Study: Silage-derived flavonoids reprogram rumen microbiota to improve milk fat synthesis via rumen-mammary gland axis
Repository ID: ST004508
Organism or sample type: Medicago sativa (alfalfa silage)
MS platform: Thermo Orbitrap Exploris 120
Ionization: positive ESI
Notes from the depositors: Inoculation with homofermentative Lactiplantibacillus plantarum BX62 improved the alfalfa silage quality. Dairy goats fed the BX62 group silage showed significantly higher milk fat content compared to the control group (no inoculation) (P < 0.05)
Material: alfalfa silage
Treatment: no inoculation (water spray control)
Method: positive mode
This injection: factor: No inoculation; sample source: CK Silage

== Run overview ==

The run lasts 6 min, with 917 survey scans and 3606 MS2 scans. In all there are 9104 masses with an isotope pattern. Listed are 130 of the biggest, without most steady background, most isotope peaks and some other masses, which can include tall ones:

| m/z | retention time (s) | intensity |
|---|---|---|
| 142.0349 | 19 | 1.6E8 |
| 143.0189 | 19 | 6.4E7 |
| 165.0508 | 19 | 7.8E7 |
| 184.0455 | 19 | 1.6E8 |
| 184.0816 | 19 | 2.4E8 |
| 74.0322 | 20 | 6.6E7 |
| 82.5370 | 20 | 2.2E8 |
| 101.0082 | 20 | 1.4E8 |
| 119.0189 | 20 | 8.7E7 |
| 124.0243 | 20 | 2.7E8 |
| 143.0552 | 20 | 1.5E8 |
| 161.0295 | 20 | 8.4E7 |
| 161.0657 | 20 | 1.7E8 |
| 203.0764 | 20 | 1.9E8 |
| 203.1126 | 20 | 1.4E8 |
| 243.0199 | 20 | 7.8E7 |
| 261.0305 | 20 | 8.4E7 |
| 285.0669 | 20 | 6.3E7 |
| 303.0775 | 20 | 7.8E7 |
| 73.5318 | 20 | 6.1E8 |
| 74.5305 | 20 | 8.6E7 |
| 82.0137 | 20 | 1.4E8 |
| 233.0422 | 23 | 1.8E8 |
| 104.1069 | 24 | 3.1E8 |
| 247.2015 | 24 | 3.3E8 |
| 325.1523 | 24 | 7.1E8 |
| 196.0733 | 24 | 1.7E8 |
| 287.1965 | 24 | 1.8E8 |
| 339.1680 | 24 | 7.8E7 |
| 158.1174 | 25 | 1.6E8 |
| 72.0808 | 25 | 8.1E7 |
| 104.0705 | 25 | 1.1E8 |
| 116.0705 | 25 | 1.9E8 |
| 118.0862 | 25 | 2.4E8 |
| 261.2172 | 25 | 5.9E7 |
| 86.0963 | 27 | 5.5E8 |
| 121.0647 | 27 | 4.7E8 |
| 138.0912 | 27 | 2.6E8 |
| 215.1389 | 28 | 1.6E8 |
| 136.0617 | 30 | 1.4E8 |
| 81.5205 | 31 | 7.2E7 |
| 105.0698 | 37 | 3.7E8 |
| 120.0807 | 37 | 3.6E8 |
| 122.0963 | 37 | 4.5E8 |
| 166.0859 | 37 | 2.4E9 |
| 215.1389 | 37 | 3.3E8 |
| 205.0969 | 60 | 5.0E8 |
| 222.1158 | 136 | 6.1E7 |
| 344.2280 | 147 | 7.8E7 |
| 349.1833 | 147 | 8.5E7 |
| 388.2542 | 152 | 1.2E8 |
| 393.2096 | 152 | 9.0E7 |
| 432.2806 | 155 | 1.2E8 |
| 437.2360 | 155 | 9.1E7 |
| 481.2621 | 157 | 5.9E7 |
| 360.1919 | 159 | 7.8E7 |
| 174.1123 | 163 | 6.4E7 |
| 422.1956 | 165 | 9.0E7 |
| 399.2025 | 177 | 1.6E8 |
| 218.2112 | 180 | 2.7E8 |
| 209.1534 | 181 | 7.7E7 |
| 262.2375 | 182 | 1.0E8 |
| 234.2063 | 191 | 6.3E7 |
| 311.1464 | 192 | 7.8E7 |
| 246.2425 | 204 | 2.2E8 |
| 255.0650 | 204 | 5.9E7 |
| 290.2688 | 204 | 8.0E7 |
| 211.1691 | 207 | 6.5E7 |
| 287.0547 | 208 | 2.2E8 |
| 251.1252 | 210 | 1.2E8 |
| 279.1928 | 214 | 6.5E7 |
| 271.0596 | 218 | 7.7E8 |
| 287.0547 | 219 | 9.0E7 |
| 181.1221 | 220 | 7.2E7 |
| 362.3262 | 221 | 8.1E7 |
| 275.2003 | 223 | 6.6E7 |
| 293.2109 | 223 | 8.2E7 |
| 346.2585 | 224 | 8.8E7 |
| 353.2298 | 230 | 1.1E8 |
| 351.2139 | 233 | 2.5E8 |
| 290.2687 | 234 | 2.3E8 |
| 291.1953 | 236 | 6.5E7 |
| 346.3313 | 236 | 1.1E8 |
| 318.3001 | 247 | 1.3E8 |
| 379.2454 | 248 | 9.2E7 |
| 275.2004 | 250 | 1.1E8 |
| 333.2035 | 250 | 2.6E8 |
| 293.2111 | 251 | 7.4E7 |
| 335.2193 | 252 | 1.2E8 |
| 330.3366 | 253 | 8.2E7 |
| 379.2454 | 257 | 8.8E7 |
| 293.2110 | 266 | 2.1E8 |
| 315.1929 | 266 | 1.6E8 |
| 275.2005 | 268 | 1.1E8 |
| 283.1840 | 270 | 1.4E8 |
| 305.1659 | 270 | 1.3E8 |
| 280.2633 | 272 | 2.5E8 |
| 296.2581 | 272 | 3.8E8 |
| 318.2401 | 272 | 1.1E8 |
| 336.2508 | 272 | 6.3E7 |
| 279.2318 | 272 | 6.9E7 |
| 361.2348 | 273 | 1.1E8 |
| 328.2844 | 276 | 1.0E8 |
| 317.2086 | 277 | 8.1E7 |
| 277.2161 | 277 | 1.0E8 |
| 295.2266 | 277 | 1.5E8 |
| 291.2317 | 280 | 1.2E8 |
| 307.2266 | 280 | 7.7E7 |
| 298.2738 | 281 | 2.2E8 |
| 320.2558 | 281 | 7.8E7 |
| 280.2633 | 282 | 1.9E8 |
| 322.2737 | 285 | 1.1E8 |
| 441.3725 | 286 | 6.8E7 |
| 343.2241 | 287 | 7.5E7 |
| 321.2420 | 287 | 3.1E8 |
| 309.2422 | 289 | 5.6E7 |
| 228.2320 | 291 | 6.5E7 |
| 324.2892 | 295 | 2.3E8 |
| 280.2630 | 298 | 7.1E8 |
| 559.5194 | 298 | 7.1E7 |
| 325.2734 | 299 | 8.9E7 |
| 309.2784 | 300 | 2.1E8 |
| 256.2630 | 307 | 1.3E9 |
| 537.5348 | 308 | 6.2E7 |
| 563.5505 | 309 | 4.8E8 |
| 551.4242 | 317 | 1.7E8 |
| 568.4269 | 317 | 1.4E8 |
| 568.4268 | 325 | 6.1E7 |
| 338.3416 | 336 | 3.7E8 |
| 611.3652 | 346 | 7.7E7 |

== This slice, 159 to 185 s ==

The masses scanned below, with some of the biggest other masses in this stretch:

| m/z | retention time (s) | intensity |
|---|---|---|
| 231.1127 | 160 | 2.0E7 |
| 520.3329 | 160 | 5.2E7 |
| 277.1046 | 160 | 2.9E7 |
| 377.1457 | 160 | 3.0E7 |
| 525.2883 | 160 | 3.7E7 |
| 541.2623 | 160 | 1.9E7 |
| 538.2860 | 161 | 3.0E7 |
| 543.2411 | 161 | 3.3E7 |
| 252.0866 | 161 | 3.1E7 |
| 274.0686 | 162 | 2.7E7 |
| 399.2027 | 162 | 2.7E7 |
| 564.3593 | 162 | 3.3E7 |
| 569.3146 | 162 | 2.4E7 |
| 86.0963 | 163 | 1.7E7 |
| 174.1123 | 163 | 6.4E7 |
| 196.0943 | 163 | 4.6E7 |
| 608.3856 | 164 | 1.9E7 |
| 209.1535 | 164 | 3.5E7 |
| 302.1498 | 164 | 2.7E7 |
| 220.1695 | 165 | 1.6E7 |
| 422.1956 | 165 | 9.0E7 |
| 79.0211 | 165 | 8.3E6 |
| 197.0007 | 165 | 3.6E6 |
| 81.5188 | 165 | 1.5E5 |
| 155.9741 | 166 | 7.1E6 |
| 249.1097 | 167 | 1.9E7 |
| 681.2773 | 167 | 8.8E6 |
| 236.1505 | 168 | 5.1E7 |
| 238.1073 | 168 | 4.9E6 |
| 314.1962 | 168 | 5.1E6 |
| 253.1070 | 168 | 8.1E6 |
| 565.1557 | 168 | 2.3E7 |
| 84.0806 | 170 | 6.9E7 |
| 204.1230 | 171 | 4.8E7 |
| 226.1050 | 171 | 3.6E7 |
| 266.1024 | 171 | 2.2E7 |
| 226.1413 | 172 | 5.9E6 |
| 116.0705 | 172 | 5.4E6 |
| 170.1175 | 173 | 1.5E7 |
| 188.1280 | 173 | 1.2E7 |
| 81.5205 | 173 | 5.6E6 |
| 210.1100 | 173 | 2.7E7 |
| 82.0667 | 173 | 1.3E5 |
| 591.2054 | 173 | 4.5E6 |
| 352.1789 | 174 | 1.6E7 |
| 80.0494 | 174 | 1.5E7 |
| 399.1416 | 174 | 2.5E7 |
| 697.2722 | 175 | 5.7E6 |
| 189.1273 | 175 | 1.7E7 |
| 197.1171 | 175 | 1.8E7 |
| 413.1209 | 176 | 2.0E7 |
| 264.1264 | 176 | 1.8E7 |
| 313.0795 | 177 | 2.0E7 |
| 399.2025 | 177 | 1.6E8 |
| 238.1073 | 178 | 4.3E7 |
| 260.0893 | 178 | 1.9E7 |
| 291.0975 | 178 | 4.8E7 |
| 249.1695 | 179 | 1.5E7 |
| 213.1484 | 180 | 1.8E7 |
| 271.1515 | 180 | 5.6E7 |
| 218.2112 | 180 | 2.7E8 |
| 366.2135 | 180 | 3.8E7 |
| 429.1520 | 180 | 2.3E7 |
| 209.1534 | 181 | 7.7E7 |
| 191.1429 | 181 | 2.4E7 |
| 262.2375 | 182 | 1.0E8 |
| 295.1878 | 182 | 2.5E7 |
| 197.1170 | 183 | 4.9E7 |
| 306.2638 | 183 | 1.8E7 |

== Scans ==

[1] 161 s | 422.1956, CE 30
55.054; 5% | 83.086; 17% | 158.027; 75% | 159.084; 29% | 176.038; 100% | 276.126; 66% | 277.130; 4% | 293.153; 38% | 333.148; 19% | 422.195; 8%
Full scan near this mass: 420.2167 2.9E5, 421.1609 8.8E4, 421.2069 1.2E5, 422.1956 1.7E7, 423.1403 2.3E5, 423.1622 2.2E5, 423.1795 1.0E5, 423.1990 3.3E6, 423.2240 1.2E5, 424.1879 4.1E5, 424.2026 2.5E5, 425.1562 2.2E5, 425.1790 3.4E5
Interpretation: C17H32N3O7S+; most likely C17H31N3O7S as [M+H]+. No structure assigned.
Peak formulas, by exact mass: 55.054 C4H7+ | 83.086 C6H11+ | 158.027 C6H8NO2S+ | 159.084 C8H15OS+ | 176.038 C6H10NO3S+ | 276.126 C12H22NO4S+ | 293.153 C12H25N2O4S+ | 333.148 C14H25N2O5S+ | 422.195 C17H32N3O7S+ precursor

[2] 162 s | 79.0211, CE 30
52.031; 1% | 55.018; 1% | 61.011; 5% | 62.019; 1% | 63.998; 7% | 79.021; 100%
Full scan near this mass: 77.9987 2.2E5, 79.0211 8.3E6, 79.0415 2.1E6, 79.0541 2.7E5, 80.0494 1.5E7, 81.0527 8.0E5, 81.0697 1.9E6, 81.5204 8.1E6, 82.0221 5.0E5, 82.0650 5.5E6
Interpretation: Tentatively Dimethyl sulfoxide, C[S+](C)[O-] (C2H6OS, [M+H]+).
Structure candidates for C2H6OS [M+H]+, most likely first: Dimethyl sulfoxide, C[S+](C)[O-] 55% | something else 45%
Peak formulas, by exact mass: 61.011 C2H5S+ | 79.021 C2H7OS+ precursor

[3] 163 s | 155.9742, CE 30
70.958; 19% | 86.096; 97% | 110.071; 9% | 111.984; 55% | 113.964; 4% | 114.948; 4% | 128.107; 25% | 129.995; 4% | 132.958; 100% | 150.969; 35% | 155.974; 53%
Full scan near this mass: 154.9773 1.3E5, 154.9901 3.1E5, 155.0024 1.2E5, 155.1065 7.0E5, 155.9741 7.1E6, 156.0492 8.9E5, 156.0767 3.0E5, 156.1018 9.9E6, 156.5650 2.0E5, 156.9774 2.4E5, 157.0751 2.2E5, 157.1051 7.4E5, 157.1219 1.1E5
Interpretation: Reads as inorganic or metal-containing ion. The spectrum may be mixed.

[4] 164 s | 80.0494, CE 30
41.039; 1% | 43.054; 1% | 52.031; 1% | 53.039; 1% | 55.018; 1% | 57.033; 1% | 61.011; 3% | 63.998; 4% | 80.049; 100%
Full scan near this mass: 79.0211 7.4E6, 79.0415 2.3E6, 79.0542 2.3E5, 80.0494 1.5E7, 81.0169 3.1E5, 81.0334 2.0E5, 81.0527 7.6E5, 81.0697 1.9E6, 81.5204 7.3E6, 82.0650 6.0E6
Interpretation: Tentative composition C5H6N+.

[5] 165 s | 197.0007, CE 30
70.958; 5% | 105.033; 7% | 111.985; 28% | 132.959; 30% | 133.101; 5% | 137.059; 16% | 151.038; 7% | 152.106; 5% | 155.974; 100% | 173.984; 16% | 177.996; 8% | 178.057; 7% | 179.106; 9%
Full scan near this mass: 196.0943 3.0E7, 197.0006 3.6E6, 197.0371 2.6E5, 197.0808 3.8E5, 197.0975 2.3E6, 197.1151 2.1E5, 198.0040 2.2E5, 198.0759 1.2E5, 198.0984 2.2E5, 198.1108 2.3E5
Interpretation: Reads as inorganic or metal-containing ion.

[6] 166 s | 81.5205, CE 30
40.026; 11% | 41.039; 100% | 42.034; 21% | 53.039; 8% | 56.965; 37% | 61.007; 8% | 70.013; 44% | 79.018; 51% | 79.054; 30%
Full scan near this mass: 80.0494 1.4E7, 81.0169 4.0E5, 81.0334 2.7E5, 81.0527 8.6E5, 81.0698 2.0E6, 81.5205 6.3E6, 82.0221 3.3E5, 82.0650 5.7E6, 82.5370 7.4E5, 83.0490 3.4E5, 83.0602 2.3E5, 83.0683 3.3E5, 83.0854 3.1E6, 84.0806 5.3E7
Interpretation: Not annotated. The spectrum may be mixed.

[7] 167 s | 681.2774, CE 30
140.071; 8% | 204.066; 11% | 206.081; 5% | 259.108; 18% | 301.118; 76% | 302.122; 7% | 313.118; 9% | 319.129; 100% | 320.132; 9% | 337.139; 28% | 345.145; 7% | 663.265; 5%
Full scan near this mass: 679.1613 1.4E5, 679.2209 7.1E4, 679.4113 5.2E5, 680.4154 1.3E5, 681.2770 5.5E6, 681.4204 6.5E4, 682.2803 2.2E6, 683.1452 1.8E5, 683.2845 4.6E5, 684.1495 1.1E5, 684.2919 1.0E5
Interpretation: Fragments with one fitting formula: 140.071 C7H10NO2+. Tentative formulas, best first: C34H41N4O11+, score 0.18.

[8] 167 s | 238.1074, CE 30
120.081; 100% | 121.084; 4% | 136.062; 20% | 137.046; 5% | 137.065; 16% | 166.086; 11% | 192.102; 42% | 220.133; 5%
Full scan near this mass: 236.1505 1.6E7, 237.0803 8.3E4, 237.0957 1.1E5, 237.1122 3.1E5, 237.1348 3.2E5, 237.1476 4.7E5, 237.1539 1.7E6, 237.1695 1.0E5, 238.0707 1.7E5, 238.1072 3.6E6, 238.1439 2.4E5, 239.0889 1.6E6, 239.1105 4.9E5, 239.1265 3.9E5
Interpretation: Tentatively N-lactoyl-phenylalanine, CC(O)C(=O)NC(Cc1ccccc1)C(=O)O (C12H15NO4, [M+H]+). Likely class: Carboxylic acids and derivatives.
Structure candidates for C12H15NO4 [M+H]+, most likely first: N-lactoyl-phenylalanine, CC(O)C(=O)NC(Cc1ccccc1)C(=O)O 58% | 3-hydroxypropionyl phenylalanine, O=C(CCO)NC(Cc1ccccc1)C(=O)O 7% | something else 35%
Peak formulas, by exact mass: 120.081 C8H10N+ | 166.086 C9H12NO2+ | 192.102 C11H14NO2+

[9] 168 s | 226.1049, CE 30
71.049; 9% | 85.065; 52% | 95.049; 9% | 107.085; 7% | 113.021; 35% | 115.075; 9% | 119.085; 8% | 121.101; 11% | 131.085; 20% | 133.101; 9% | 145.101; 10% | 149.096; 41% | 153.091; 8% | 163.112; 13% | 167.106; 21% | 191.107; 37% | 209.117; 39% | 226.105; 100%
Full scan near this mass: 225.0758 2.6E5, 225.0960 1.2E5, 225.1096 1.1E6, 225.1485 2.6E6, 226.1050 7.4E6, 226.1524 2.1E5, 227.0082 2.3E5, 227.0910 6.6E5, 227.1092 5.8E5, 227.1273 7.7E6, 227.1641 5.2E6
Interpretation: The ion is C9H17NNaO4+. Another ion of the same compound would help confirm this.

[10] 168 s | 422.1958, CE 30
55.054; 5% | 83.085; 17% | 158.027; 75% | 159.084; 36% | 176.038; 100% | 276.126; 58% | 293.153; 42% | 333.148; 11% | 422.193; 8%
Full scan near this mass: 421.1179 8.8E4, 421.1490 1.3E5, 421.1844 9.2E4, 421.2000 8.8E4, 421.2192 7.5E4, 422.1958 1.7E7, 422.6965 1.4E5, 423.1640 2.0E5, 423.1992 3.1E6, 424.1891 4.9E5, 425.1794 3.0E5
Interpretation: C17H32N3O7S+; most likely C17H31N3O7S as [M+H]+. No structure assigned.
Peak formulas, by exact mass: 55.054 C4H7+ | 83.085 C6H11+ | 158.027 C6H8NO2S+ | 159.084 C8H15OS+ | 176.038 C6H10NO3S+ | 276.126 C12H22NO4S+ | 293.153 C12H25N2O4S+ | 333.148 C14H25N2O5S+ | 422.193 C17H32N3O7S+ precursor

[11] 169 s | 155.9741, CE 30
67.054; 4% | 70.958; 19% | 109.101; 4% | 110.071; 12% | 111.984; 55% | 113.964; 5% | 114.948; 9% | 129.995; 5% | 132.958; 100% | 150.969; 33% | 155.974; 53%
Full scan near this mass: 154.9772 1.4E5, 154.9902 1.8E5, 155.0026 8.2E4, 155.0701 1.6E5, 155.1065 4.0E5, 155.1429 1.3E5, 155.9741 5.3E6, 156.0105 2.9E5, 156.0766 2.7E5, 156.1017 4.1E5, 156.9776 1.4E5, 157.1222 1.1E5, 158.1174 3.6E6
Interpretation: Reads as inorganic or metal-containing ion.

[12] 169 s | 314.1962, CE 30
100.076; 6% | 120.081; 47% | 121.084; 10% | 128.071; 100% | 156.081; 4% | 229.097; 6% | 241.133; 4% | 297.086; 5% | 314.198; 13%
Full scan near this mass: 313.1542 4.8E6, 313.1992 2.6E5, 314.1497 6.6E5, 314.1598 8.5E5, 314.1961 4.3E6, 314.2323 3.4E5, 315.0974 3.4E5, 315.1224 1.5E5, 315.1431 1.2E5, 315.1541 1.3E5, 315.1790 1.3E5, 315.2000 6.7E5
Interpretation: Tentative composition C16H28NO5+. This spectrum alone may not be enough to confirm it.
Peak formulas, by exact mass: 156.081 C11H10N+ | 314.198 C16H28NO5+ precursor

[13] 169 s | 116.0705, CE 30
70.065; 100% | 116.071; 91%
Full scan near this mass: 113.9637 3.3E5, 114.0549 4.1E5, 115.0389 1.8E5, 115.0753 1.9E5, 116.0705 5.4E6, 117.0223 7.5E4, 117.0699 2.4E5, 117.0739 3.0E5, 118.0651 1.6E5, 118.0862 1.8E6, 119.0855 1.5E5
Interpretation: Tentatively Proline, O=C(O)C1CCCN1 (C5H9NO2, [M+H]+). Likely class: Carboxylic acids and derivatives.
Structure candidates for C5H9NO2 [M+H]+, most likely first: Proline, O=C(O)C1CCCN1 54% | something else 46%
Peak formulas, by exact mass: 70.065 C4H8N+ | 116.071 C5H10NO2+ precursor

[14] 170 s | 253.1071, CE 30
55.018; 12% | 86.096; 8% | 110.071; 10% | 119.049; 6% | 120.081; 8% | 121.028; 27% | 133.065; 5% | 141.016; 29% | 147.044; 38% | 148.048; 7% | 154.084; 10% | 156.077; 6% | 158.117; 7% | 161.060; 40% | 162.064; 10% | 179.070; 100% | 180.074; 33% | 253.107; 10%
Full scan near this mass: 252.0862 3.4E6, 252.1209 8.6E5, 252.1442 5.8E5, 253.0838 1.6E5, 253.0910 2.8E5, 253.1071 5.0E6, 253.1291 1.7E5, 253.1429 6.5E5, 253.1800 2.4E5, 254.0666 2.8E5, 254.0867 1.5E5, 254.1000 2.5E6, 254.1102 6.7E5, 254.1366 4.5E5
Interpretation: C13H17O5+; most likely C13H16O5 as [M+H]+. No structure assigned.
Structure candidates for C13H16O5 [M+H]+, most likely first: COc1cc(C=CC=O)ccc1OC(CO)CO 32% | something else 68%
Peak formulas, by exact mass: 55.018 C3H3O+ | 119.049 C8H7O+ | 121.028 C7H5O2+ | 133.065 C9H9O+ | 147.044 C9H7O2+ | 161.060 C10H9O2+ | 179.070 C10H11O3+ | 253.107 C13H17O5+ precursor

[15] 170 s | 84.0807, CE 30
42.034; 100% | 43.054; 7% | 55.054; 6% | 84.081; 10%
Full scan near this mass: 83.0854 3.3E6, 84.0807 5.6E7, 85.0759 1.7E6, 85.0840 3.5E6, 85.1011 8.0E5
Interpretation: The ion is C5H10N+.
Peak formulas, by exact mass: 42.034 C2H4N+ | 43.054 C3H7+ | 55.054 C4H7+ | 84.081 C5H10N+ precursor

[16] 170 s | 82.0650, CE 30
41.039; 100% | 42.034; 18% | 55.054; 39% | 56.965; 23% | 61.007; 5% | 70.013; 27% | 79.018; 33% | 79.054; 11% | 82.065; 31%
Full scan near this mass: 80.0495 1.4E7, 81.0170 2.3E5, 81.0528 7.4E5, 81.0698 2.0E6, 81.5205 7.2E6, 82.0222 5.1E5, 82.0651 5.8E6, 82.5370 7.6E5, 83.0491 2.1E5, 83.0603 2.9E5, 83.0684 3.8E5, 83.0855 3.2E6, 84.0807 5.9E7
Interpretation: Tentative composition C5H8N+. This spectrum alone may not be enough to confirm it. The spectrum may be mixed.
Peak formulas, by exact mass: 41.039 C3H5+ | 42.034 C2H4N+ | 55.054 C4H7+ | 82.065 C5H8N+ precursor

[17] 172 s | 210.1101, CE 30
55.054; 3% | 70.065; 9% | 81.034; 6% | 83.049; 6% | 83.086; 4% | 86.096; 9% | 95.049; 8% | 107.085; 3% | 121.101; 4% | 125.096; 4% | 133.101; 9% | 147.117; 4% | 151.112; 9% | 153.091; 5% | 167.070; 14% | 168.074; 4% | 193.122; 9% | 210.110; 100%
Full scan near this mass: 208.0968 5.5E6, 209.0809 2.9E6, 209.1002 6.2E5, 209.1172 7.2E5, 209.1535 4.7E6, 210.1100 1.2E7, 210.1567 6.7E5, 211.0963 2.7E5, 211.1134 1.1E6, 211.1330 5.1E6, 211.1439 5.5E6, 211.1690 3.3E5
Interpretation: Tentative composition C9H17NNaO3+. Another ion of the same compound would help confirm this.
Peak formulas, by exact mass: 55.054 C4H7+ | 70.065 C4H8N+ | 81.034 C5H5O+ | 83.049 C5H7O+ | 83.086 C6H11+ | 86.096 C5H12N+ | 95.049 C6H7O+ | 107.085 C8H11+ | 121.101 C9H13+ | 125.096 C8H13O+ | 153.091 C9H13O2+ | 210.110 C9H17NNaO3+ precursor

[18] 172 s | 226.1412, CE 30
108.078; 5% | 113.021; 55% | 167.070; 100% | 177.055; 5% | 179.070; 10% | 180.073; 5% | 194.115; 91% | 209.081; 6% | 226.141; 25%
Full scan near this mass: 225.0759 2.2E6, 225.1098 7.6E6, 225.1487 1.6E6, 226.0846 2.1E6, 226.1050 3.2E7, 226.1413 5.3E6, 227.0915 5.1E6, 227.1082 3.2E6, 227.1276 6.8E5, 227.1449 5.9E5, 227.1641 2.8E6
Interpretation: Tentative composition C10H21NNaO3+. Another ion of the same compound would help confirm this. The spectrum may be mixed.
Peak formulas, by exact mass: 108.078 C5H11NNa+ | 113.021 C3H6NaO3+ | 194.115 C9H17NNaO2+ | 226.141 C10H21NNaO3+ precursor

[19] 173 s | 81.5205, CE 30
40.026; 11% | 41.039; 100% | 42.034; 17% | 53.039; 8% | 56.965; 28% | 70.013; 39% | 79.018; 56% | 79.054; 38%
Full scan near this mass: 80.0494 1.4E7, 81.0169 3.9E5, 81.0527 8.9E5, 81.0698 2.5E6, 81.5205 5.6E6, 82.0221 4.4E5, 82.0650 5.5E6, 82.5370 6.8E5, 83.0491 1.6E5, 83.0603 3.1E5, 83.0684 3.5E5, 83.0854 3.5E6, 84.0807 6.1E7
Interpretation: Unassigned. The spectrum may be mixed.

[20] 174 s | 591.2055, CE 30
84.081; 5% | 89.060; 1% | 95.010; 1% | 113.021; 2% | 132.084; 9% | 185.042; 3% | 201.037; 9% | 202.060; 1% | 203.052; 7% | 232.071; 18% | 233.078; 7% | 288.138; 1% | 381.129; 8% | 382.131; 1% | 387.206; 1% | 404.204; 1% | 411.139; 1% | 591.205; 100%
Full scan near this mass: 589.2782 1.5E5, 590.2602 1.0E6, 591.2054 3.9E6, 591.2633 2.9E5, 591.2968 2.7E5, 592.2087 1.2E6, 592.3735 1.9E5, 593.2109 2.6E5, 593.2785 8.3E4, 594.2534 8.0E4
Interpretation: Fragments with one fitting formula: 89.060 C4H9O2+, 84.081 C5H10N+. Commonly read as 84.081 (lysine or pipecolate immonium), though other structures fit.

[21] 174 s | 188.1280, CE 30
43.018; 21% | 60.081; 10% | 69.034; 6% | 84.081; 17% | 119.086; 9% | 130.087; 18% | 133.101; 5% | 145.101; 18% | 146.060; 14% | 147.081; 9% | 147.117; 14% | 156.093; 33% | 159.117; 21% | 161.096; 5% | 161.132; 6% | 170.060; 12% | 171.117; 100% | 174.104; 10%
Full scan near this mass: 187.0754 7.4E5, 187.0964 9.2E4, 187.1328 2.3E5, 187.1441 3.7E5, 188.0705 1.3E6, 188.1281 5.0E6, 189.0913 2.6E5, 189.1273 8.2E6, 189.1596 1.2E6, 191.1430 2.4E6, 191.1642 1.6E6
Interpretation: Tentative composition C9H18NO3+. Much of the strong signal is not assigned to this ion.

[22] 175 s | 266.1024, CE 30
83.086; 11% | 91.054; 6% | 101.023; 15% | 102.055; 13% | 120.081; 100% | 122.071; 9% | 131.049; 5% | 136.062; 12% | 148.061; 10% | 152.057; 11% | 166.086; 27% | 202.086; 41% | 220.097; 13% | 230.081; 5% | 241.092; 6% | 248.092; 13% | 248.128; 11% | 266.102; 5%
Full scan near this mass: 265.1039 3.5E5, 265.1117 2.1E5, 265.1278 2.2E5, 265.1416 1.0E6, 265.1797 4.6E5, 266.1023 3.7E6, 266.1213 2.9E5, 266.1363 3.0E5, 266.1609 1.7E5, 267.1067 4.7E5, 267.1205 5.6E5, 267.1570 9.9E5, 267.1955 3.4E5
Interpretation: Tentatively N-succinyl-phenylalanine, O=C(O)CCC(=O)NC(Cc1ccccc1)C(=O)O (C13H15NO5, [M+H]+). Likely class: Carboxylic acids and derivatives.
Structure candidates for C13H15NO5 [M+H]+, most likely first: N-succinyl-phenylalanine, O=C(O)CCC(=O)NC(Cc1ccccc1)C(=O)O 65% | something else 35%
Peak formulas, by exact mass: 83.086 C6H11+ | 91.054 C7H7+ | 101.023 C4H5O3+ | 102.055 C4H8NO2+ | 120.081 C8H10N+ | 131.049 C9H7O+ | 148.061 C5H10NO4+ | 166.086 C9H12NO2+ | 202.086 C12H12NO2+ | 220.097 C12H14NO3+ | 230.081 C13H12NO3+ | 248.092 C13H14NO4+ | 266.102 C13H16NO5+ precursor

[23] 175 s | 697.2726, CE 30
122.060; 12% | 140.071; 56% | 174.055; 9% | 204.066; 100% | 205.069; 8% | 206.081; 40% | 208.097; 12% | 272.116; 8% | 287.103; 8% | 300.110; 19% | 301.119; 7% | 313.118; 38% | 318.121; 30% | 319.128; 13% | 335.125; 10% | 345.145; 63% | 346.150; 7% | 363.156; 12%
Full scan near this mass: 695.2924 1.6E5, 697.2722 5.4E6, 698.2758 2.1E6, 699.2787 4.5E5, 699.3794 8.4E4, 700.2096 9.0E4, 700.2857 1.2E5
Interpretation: Fragments with one fitting formula: 140.071 C7H10NO2+, 122.060 C7H8NO+. Tentative formulas, best first: C34H41N4O12+, score 0.11.

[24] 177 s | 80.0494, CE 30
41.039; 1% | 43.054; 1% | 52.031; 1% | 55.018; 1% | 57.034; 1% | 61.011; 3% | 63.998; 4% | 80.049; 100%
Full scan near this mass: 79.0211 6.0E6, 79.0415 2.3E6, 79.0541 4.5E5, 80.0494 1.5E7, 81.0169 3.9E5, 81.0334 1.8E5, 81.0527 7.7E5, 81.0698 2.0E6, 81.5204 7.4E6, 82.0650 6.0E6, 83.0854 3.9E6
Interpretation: Tentative composition C5H6N+.

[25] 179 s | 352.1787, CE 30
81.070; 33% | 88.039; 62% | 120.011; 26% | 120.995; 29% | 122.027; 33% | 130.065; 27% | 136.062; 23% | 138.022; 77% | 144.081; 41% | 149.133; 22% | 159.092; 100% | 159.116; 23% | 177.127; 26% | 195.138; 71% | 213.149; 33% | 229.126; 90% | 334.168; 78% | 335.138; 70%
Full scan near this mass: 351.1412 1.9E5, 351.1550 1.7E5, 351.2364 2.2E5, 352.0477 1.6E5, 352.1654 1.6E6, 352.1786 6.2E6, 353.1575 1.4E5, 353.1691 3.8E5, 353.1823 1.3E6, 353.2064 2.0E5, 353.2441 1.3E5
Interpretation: C15H30NO6S+; most likely C15H29NO6S as [M+H]+. No structure assigned. This scan alone may not settle the call.
Peak formulas, by exact mass: 81.070 C6H9+ | 88.039 C3H6NO2+ | 120.011 C3H6NO2S+ | 120.995 C3H5O3S+ | 122.027 C3H8NO2S+ | 130.065 C9H8N+ | 138.022 C3H8NO3S+ | 144.081 C10H10N+ | 149.133 C11H17+ | 159.116 C12H15+ | 177.127 C12H17O+ | 195.138 C12H19O2+ | 213.149 C12H21O3+ | 229.126 C12H21O2S+ | 334.168 C15H28NO5S+

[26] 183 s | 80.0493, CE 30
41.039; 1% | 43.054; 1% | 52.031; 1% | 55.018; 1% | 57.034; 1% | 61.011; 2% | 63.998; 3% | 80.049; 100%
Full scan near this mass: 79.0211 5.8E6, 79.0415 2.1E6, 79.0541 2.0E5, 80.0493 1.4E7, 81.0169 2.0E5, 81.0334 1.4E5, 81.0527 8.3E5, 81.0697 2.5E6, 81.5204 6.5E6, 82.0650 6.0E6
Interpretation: Tentative composition C5H6N+.

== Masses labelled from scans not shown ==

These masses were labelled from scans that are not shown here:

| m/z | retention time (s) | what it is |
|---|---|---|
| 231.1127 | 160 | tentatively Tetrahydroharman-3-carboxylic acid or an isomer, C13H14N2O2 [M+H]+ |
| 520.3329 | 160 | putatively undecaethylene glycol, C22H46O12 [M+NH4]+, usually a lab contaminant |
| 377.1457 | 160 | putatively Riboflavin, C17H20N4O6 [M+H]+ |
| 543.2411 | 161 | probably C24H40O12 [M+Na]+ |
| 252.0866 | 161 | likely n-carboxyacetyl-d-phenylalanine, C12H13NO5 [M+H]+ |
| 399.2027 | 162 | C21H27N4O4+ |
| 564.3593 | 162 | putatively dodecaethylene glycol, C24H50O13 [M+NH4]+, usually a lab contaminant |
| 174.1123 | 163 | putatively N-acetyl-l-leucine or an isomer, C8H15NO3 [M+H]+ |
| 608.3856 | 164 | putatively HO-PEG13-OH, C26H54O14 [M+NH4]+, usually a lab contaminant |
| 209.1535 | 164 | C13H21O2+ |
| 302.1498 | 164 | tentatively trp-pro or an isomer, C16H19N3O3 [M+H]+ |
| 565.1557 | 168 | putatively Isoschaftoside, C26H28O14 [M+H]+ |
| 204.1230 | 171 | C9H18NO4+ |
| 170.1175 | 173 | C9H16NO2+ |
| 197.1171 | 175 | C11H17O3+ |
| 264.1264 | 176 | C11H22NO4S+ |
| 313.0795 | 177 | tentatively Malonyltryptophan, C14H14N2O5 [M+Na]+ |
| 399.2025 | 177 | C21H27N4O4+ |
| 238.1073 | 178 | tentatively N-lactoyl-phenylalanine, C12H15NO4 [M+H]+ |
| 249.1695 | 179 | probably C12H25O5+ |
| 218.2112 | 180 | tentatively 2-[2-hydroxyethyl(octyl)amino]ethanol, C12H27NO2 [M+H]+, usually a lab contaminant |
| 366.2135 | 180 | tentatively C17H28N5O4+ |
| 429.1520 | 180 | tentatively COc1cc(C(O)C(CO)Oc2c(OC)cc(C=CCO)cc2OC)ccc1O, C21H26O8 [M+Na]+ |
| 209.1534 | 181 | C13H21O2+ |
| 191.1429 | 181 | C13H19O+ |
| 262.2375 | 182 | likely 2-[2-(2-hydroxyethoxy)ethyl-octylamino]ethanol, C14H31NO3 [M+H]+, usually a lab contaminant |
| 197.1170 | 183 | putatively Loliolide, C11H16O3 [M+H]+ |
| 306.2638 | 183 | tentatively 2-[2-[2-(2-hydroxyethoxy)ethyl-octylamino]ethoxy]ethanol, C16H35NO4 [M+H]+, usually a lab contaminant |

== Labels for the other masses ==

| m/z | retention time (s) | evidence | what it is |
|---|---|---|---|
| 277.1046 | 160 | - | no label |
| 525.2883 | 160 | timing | probably [M+Na]+ of the molecule that gives 520.3329 (putatively undecaethylene glycol), usually a lab contaminant |
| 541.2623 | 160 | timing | probably [M+K]+ of the molecule that gives 520.3329 (putatively undecaethylene glycol), usually a lab contaminant |
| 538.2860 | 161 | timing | probably [M+NH4]+ of the molecule that gives 543.2411 (C24H40O12) |
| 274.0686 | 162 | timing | probably [M+Na]+ of the molecule that gives 252.0866 (likely n-carboxyacetyl-d-phenylalanine) |
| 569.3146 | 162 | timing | probably [M+Na]+ of the molecule that gives 564.3593 (putatively dodecaethylene glycol), usually a lab contaminant |
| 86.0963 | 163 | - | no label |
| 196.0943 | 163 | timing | probably [M+Na]+ of the molecule that gives 174.1123 (putatively N-acetyl-l-leucine or an isomer) |
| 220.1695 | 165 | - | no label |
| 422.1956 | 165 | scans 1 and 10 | probably C17H31N3O7S [M+H]+ |
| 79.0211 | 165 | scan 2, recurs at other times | tentatively Dimethyl sulfoxide, C2H6OS [M+H]+, usually a lab contaminant (perhaps background, or a peak's tail) |
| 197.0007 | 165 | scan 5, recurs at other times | probably an inorganic or metal-containing ion (perhaps background, or a peak's tail) |
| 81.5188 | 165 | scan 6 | no label |
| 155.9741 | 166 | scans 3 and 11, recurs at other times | probably an inorganic or metal-containing ion (perhaps background, or a peak's tail) |
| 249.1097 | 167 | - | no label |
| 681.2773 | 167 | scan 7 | no label |
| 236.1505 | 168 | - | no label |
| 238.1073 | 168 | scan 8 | tentatively N-lactoyl-phenylalanine, C12H15NO4 [M+H]+ |
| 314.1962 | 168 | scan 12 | tentatively C16H28NO5+ |
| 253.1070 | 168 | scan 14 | probably C13H16O5 [M+H]+ |
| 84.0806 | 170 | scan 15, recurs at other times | C5H10N+ (perhaps background, or a peak's tail) |
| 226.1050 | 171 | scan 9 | probably C9H17NNaO4+ |
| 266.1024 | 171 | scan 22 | tentatively N-succinyl-phenylalanine, C13H15NO5 [M+H]+ |
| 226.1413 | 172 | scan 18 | tentatively C10H21NNaO3+ (the spectrum may be mixed) |
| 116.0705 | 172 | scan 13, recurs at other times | tentatively Proline, C5H9NO2 [M+H]+ (perhaps background, or a peak's tail) |
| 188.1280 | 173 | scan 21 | tentatively C9H18NO3+ (the spectrum may be mixed) |
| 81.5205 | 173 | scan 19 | no label |
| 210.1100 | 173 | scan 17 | tentatively C9H17NNaO3+ |
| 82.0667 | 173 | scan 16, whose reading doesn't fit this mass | no label |
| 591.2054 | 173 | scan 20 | no label |
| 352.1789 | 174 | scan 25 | probably C15H29NO6S [M+H]+ |
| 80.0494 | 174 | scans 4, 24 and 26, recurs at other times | tentatively C5H6N+ (perhaps background, or a peak's tail) |
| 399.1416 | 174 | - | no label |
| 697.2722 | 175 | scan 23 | no label |
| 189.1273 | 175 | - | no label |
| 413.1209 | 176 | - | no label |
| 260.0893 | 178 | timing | probably [M+Na]+ of the molecule that gives 238.1073 (tentatively N-lactoyl-phenylalanine) |
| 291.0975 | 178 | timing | probably [M+H]+ of the molecule that gives 313.0795 (tentatively Malonyltryptophan) |
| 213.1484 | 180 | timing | probably [M+H-2H2O]+ of the molecule that gives 249.1695 (C12H24O5) |
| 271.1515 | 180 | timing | probably [M+Na]+ of the molecule that gives 249.1695 (C12H24O5) |
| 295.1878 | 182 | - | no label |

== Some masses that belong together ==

- At 160 s, 3 masses probably come from one molecule, putatively undecaethylene glycol (C22H46O12), usually a lab contaminant: 520.3329 [M+NH4]+, 525.2883 [M+Na]+ and 541.2623 [M+K]+.
- At 161 s, 2 masses probably come from one molecule, C24H40O12: 543.2411 [M+Na]+ and 538.2860 [M+NH4]+.
- At 161 s, 2 masses probably come from one molecule, likely n-carboxyacetyl-d-phenylalanine (C12H13NO5): 252.0866 [M+H]+ and 274.0686 [M+Na]+.
- At 162 s, 2 masses probably come from one molecule, putatively dodecaethylene glycol (C24H50O13), usually a lab contaminant: 564.3593 [M+NH4]+ and 569.3146 [M+Na]+.
- At 163 s, 2 masses probably come from one molecule, putatively N-acetyl-l-leucine or an isomer (C8H15NO3): 174.1123 [M+H]+ and 196.0943 [M+Na]+.
- At 177 s, 2 masses probably come from one molecule, tentatively Malonyltryptophan (C14H14N2O5): 313.0795 [M+Na]+ and 291.0975 [M+H]+.
- At 178 s, 2 masses probably come from one molecule, tentatively N-lactoyl-phenylalanine (C12H15NO4): 238.1073 [M+H]+ and 260.0893 [M+Na]+.
- At 179 s, 3 masses probably come from one molecule, C12H24O5: 249.1695 [M+H]+, 271.1515 [M+Na]+ and 213.1484 [M+H-2H2O]+.